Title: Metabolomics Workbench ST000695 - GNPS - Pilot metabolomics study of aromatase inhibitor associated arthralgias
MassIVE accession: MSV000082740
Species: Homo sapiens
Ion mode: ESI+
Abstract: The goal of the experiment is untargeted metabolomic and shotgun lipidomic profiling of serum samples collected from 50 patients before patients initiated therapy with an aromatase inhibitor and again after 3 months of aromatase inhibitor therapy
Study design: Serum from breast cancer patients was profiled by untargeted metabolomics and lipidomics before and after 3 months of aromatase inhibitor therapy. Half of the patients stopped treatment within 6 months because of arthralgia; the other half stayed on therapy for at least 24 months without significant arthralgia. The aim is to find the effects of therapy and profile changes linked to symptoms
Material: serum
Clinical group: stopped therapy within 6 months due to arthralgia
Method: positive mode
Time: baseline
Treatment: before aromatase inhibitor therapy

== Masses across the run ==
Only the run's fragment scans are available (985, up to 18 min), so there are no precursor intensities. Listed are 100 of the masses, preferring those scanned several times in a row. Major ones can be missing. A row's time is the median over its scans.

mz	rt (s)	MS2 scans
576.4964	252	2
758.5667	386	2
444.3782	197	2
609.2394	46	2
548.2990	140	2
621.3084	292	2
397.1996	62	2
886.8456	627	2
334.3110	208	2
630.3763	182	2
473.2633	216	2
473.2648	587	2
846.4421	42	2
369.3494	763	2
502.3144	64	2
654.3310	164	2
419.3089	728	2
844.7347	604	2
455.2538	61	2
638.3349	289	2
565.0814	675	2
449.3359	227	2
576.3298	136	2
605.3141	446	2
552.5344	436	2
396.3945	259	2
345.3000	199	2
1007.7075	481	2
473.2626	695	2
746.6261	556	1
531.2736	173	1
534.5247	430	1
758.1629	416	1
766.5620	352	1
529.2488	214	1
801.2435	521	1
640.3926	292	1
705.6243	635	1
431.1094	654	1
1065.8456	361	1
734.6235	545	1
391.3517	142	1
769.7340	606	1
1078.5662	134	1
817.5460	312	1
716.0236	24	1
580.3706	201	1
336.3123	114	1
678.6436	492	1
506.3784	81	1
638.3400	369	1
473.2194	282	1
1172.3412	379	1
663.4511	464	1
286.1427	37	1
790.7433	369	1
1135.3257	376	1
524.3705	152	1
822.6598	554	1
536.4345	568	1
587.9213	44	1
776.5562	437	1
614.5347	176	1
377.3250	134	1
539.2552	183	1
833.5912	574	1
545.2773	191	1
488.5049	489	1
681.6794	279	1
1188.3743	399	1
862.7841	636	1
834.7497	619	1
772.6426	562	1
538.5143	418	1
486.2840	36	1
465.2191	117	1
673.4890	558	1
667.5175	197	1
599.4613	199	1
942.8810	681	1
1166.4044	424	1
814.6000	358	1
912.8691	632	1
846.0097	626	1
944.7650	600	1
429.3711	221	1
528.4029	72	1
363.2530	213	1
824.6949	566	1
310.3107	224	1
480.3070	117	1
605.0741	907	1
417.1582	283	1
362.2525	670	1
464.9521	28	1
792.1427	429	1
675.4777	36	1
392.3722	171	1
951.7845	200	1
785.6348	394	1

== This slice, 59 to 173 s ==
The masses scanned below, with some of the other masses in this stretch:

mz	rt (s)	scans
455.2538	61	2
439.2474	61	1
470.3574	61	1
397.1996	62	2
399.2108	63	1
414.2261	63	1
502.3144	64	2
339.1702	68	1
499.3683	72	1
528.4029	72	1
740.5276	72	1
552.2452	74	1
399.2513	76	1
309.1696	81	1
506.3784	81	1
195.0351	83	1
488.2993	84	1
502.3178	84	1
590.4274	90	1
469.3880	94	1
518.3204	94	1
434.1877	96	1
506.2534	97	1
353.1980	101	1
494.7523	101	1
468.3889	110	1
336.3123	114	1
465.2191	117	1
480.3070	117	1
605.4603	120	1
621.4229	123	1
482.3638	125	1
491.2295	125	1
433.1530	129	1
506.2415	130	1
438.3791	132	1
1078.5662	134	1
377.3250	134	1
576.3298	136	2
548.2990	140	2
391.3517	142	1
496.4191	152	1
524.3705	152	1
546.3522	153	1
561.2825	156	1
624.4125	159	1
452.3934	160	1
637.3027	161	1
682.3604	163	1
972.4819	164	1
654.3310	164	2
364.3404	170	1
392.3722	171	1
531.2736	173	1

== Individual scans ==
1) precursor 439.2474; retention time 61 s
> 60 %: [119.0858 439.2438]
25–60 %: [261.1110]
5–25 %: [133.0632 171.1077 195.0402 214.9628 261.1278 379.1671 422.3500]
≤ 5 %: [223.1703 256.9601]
Tentative composition C27H35O5+.
Peak assignments:
119.0858 C9H11+
223.1703 C14H23O2+
261.1110 C15H17O4+
261.1278 C19H17O+
439.2438 C27H35O5+ precursor

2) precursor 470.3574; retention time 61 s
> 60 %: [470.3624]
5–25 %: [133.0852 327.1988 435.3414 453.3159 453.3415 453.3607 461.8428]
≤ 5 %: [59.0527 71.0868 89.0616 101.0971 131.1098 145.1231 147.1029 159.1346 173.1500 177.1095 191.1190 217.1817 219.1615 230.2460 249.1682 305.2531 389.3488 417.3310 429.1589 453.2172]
Low-mass fragments fit 101.0971 C6H13O+, 71.0868 C5H11+.

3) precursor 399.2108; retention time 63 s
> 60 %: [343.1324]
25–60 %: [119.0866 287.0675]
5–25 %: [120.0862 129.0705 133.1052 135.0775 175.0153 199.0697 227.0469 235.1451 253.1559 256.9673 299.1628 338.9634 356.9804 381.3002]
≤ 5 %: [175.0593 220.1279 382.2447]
Low-mass fragments fit 129.0705 C10H9+, 119.0866 C9H11+.

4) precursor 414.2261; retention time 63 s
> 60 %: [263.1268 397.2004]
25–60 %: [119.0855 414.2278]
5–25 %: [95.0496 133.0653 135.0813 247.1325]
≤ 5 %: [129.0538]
Likely formula C24H28O5 ([M+NH4]+, ion C24H32NO5+).
Peak assignments:
95.0496 C6H7O+
119.0855 C9H11+
129.0538 C6H9O3+
133.0653 C9H9O+
135.0813 C9H11O+
247.1325 C15H19O3+
263.1268 C15H19O4+
397.2004 C24H29O5+ (NH3 lost)
414.2278 C24H32NO5+ precursor

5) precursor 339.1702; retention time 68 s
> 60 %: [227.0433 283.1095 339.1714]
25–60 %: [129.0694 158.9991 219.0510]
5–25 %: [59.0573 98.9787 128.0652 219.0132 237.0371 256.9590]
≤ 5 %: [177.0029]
Tentative composition C20H23N2O3+.

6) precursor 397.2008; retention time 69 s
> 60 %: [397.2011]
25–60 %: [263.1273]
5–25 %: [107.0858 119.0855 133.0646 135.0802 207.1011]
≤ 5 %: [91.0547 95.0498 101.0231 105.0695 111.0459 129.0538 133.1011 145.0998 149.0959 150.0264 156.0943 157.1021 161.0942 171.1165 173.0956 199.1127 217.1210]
Comes out with scan 4, and together they fit one molecule, C24H28O5, as [M+NH4]+ there and [M+H]+ here. The ion is then C24H29O5+.
Peak assignments:
91.0547 C7H7+
95.0498 C6H7O+
101.0231 C4H5O3+
105.0695 C8H9+
107.0858 C8H11+
119.0855 C9H11+
129.0538 C6H9O3+
133.0646 C9H9O+
133.1011 C10H13+
135.0802 C9H11O+
149.0959 C10H13O+
157.1021 C12H13+
171.1165 C13H15+
173.0956 C12H13O+
199.1127 C14H15O+
207.1011 C12H15O3+
217.1210 C14H17O2+
263.1273 C15H19O4+
397.2011 C24H29O5+ precursor
Possible structures for C24H30O6 [M+H-H2O]+ (probability):
Dimethyldibenzylidene sorbitol, Cc1ccc(C2OC3COC(c4ccc(C)c(C)c4)OC3C(C(O)CO)O2)cc1C, p=10%
Cc1cc(C)cc(C2OC3COC(c4cc(C)cc(C)c4)OC3C(C(O)CO)O2)c1, p=3%
not listed, p=87%

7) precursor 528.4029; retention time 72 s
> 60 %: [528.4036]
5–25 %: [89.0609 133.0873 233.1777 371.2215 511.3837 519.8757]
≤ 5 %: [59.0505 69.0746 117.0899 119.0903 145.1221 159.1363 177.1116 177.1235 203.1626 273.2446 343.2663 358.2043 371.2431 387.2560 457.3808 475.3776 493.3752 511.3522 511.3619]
Tentative composition C33H54NO4+.
Peak assignments:
59.0505 C3H7O+
117.0899 C6H13O2+
145.1221 C8H17O2+
343.2663 C23H35O2+
358.2043 C21H28NO4+
371.2215 C23H31O4+
387.2560 C24H35O4+
475.3776 C30H51O4+ (C3H3N lost)
528.4036 C33H54NO4+ precursor

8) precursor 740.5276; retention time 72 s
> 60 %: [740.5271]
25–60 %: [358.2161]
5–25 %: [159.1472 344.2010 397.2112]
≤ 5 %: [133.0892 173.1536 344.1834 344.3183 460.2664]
Ranked ion formulas (unconfirmed): C41H74NO10+ 0.30.

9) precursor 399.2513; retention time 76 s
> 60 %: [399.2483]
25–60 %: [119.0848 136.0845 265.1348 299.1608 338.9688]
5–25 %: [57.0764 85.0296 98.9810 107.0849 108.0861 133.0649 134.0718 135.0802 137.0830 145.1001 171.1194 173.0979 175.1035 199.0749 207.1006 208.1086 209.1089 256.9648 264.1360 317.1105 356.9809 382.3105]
Composition C18H40O7P+; not identified further. A better scan would help confirm this.

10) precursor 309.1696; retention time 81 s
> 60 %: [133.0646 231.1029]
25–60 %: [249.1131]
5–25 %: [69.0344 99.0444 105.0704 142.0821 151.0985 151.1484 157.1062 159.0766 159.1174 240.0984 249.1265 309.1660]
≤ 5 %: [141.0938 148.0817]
Likely formula C17H24O5 ([M+H]+, ion C17H25O5+).
Peak assignments:
69.0344 C4H5O+
99.0444 C5H7O2+
105.0704 C8H9+
133.0646 C9H9O+
151.1484 C11H19+
159.1174 C12H15+
231.1029 C14H15O3+
249.1131 C14H17O4+ (C3H8O lost)

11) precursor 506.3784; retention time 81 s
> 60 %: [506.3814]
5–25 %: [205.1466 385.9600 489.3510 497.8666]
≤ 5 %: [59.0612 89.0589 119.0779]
Precursor loses NH3 to 489.3510. Low-mass fragments fit 89.0589 C4H9O2+, 59.0612 C2H7N2+.

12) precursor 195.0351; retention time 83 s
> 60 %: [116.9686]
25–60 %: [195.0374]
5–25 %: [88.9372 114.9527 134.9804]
Reads as inorganic or metal-containing ion.

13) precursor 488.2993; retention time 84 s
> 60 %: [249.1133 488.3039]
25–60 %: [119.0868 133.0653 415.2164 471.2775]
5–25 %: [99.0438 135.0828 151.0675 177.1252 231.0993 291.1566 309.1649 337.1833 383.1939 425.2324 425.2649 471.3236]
Precursor loses NH3 to 471.2775. Low-mass fragments fit 119.0868 C9H11+.

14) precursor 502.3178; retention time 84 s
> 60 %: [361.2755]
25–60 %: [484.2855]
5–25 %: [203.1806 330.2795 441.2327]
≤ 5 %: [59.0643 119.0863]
Ranked ion formulas (unconfirmed): C26H48NO6S+ 0.37.

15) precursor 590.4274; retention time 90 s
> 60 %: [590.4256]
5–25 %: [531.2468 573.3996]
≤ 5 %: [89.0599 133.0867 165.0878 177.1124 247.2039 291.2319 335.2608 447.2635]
Tentatively CCCCCCCCCc1ccc(OCCOCCOCCOCCOCCOCCOCCOCCO)cc1 or a related isomer (C31H56O9, [M+NH4]+). Likely class: Phenol ethers.
Peak assignments:
247.2039 C17H27O+
291.2319 C19H31O2+
573.3996 C31H57O9+ (NH3 lost)
590.4256 C31H60NO9+ precursor
Possible structures for C31H56O9 [M+NH4]+ (probability):
CCCCCCCCCc1ccc(OCCOCCOCCOCCOCCOCCOCCOCCO)cc1, p=43%
CCCCCCC(C)(C)c1ccc(OCCOCCOCCOCCOCCOCCOCCOCCO)cc1, p=11%
CCCCC(CCCC)c1ccc(OCCOCCOCCOCCOCCOCCOCCOCCO)cc1, p=4%
CCC(C)CCC(CC)c1ccc(OCCOCCOCCOCCOCCOCCOCCOCCO)cc1, p=4%
not listed, p=38%

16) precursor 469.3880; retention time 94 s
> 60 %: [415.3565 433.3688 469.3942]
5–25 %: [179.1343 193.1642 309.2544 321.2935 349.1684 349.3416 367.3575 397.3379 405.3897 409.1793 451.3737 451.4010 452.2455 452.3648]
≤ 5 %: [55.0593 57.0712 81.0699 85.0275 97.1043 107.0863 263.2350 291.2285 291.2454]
Precursor loses 2 H2O to 433.3688, 3 H2O to 415.3565.

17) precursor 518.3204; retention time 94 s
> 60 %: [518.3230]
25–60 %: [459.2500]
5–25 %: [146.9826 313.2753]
A weak lead: LPC 16:0, C24H50NO7P, [M+Na]+.
Peak assignments:
146.9826 C2H5NaO4P+
313.2753 C19H37O3+
459.2500 C21H41NaO7P+ (C3H9N lost)
518.3230 C24H50NNaO7P+ precursor

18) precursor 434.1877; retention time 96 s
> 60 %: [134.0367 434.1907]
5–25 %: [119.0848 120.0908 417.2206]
Ranked ion formulas (unconfirmed): C25H28N3O2S+ 0.36.

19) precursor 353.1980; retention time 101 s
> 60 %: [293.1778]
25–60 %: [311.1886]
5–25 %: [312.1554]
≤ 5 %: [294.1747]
Precursor loses C2H2O to 311.1886, C2H4O2 to 293.1778. Ranked ion formulas (unconfirmed): C16H33O6S+ 0.22.

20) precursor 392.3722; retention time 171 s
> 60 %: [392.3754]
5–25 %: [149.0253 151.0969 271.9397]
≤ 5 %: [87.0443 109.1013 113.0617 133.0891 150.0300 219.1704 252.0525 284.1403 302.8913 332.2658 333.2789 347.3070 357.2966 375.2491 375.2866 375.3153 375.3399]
Low-mass fragments fit 109.1013 C8H13+, 87.0443 C4H7O2+.

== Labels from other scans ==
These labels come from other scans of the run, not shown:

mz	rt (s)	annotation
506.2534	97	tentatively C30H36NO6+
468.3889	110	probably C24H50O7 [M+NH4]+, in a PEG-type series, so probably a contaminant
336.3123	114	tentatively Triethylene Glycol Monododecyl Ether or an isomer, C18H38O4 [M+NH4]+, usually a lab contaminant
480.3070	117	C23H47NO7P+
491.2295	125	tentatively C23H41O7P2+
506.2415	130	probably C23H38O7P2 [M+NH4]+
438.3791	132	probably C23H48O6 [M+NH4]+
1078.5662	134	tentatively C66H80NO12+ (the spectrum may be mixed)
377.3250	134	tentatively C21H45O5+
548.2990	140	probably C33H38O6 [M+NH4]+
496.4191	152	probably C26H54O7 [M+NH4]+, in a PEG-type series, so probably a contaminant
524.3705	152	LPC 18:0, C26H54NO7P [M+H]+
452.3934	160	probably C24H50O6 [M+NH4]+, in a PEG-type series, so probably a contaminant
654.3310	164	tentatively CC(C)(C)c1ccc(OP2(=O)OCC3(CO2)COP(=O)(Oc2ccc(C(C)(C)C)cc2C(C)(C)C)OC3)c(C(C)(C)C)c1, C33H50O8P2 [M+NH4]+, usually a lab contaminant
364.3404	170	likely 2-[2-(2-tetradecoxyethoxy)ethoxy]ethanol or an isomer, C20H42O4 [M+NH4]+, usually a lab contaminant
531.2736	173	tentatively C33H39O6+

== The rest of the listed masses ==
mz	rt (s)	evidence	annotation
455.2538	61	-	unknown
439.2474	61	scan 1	tentatively C27H35O5+
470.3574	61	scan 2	unknown
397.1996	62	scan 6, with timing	probably [M+H]+ of the molecule that gives 414.2261 (C24H28O5)
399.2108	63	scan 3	unknown
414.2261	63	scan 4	probably C24H28O5 [M+NH4]+
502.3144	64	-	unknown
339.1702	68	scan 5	tentatively C20H23N2O3+
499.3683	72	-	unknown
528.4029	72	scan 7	tentatively C33H54NO4+
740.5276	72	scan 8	unknown
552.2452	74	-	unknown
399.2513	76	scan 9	probably C18H40O7P+
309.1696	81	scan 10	probably C17H24O5 [M+H]+
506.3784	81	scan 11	unknown
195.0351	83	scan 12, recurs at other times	probably an inorganic or metal-containing ion (perhaps background, or a peak's tail)
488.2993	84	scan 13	unknown
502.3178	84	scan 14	unknown
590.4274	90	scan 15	tentatively CCCCCCCCCc1ccc(OCCOCCOCCOCCOCCOCCOCCOCCO)cc1 or an isomer, C31H56O9 [M+NH4]+, usually a lab contaminant
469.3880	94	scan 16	unknown
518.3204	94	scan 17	tentatively LPC 16:0, C24H50NO7P [M+Na]+
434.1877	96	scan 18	unknown
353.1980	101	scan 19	unknown
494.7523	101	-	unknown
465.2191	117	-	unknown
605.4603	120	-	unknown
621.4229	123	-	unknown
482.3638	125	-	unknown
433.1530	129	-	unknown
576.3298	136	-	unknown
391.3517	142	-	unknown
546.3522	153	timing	probably [M+Na]+ of the molecule that gives 524.3705 (LPC 18:0)
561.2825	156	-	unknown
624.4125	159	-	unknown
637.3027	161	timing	probably [M+H]+ of the molecule that gives 654.3310 (C33H50O8P2), usually a lab contaminant
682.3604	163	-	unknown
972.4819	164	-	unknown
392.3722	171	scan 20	unknown

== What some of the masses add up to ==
- At 63 s, 2 masses probably come from one molecule, C24H28O5: 414.2261 [M+NH4]+ and 397.1996 [M+H]+.
- At 152 s, 2 masses probably come from one molecule, LPC 18:0 (C26H54NO7P): 524.3705 [M+H]+ and 546.3522 [M+Na]+.
- At 164 s, 2 masses probably come from one molecule, tentatively CC(C)(C)c1ccc(OP2(=O)OCC3(CO2)COP(=O)(Oc2ccc(C(C)(C)C)cc2C(C)(C)C)OC3)c(C(C)(C)C)c1 (C33H50O8P2), usually a lab contaminant: 654.3310 [M+NH4]+ and 637.3027 [M+H]+.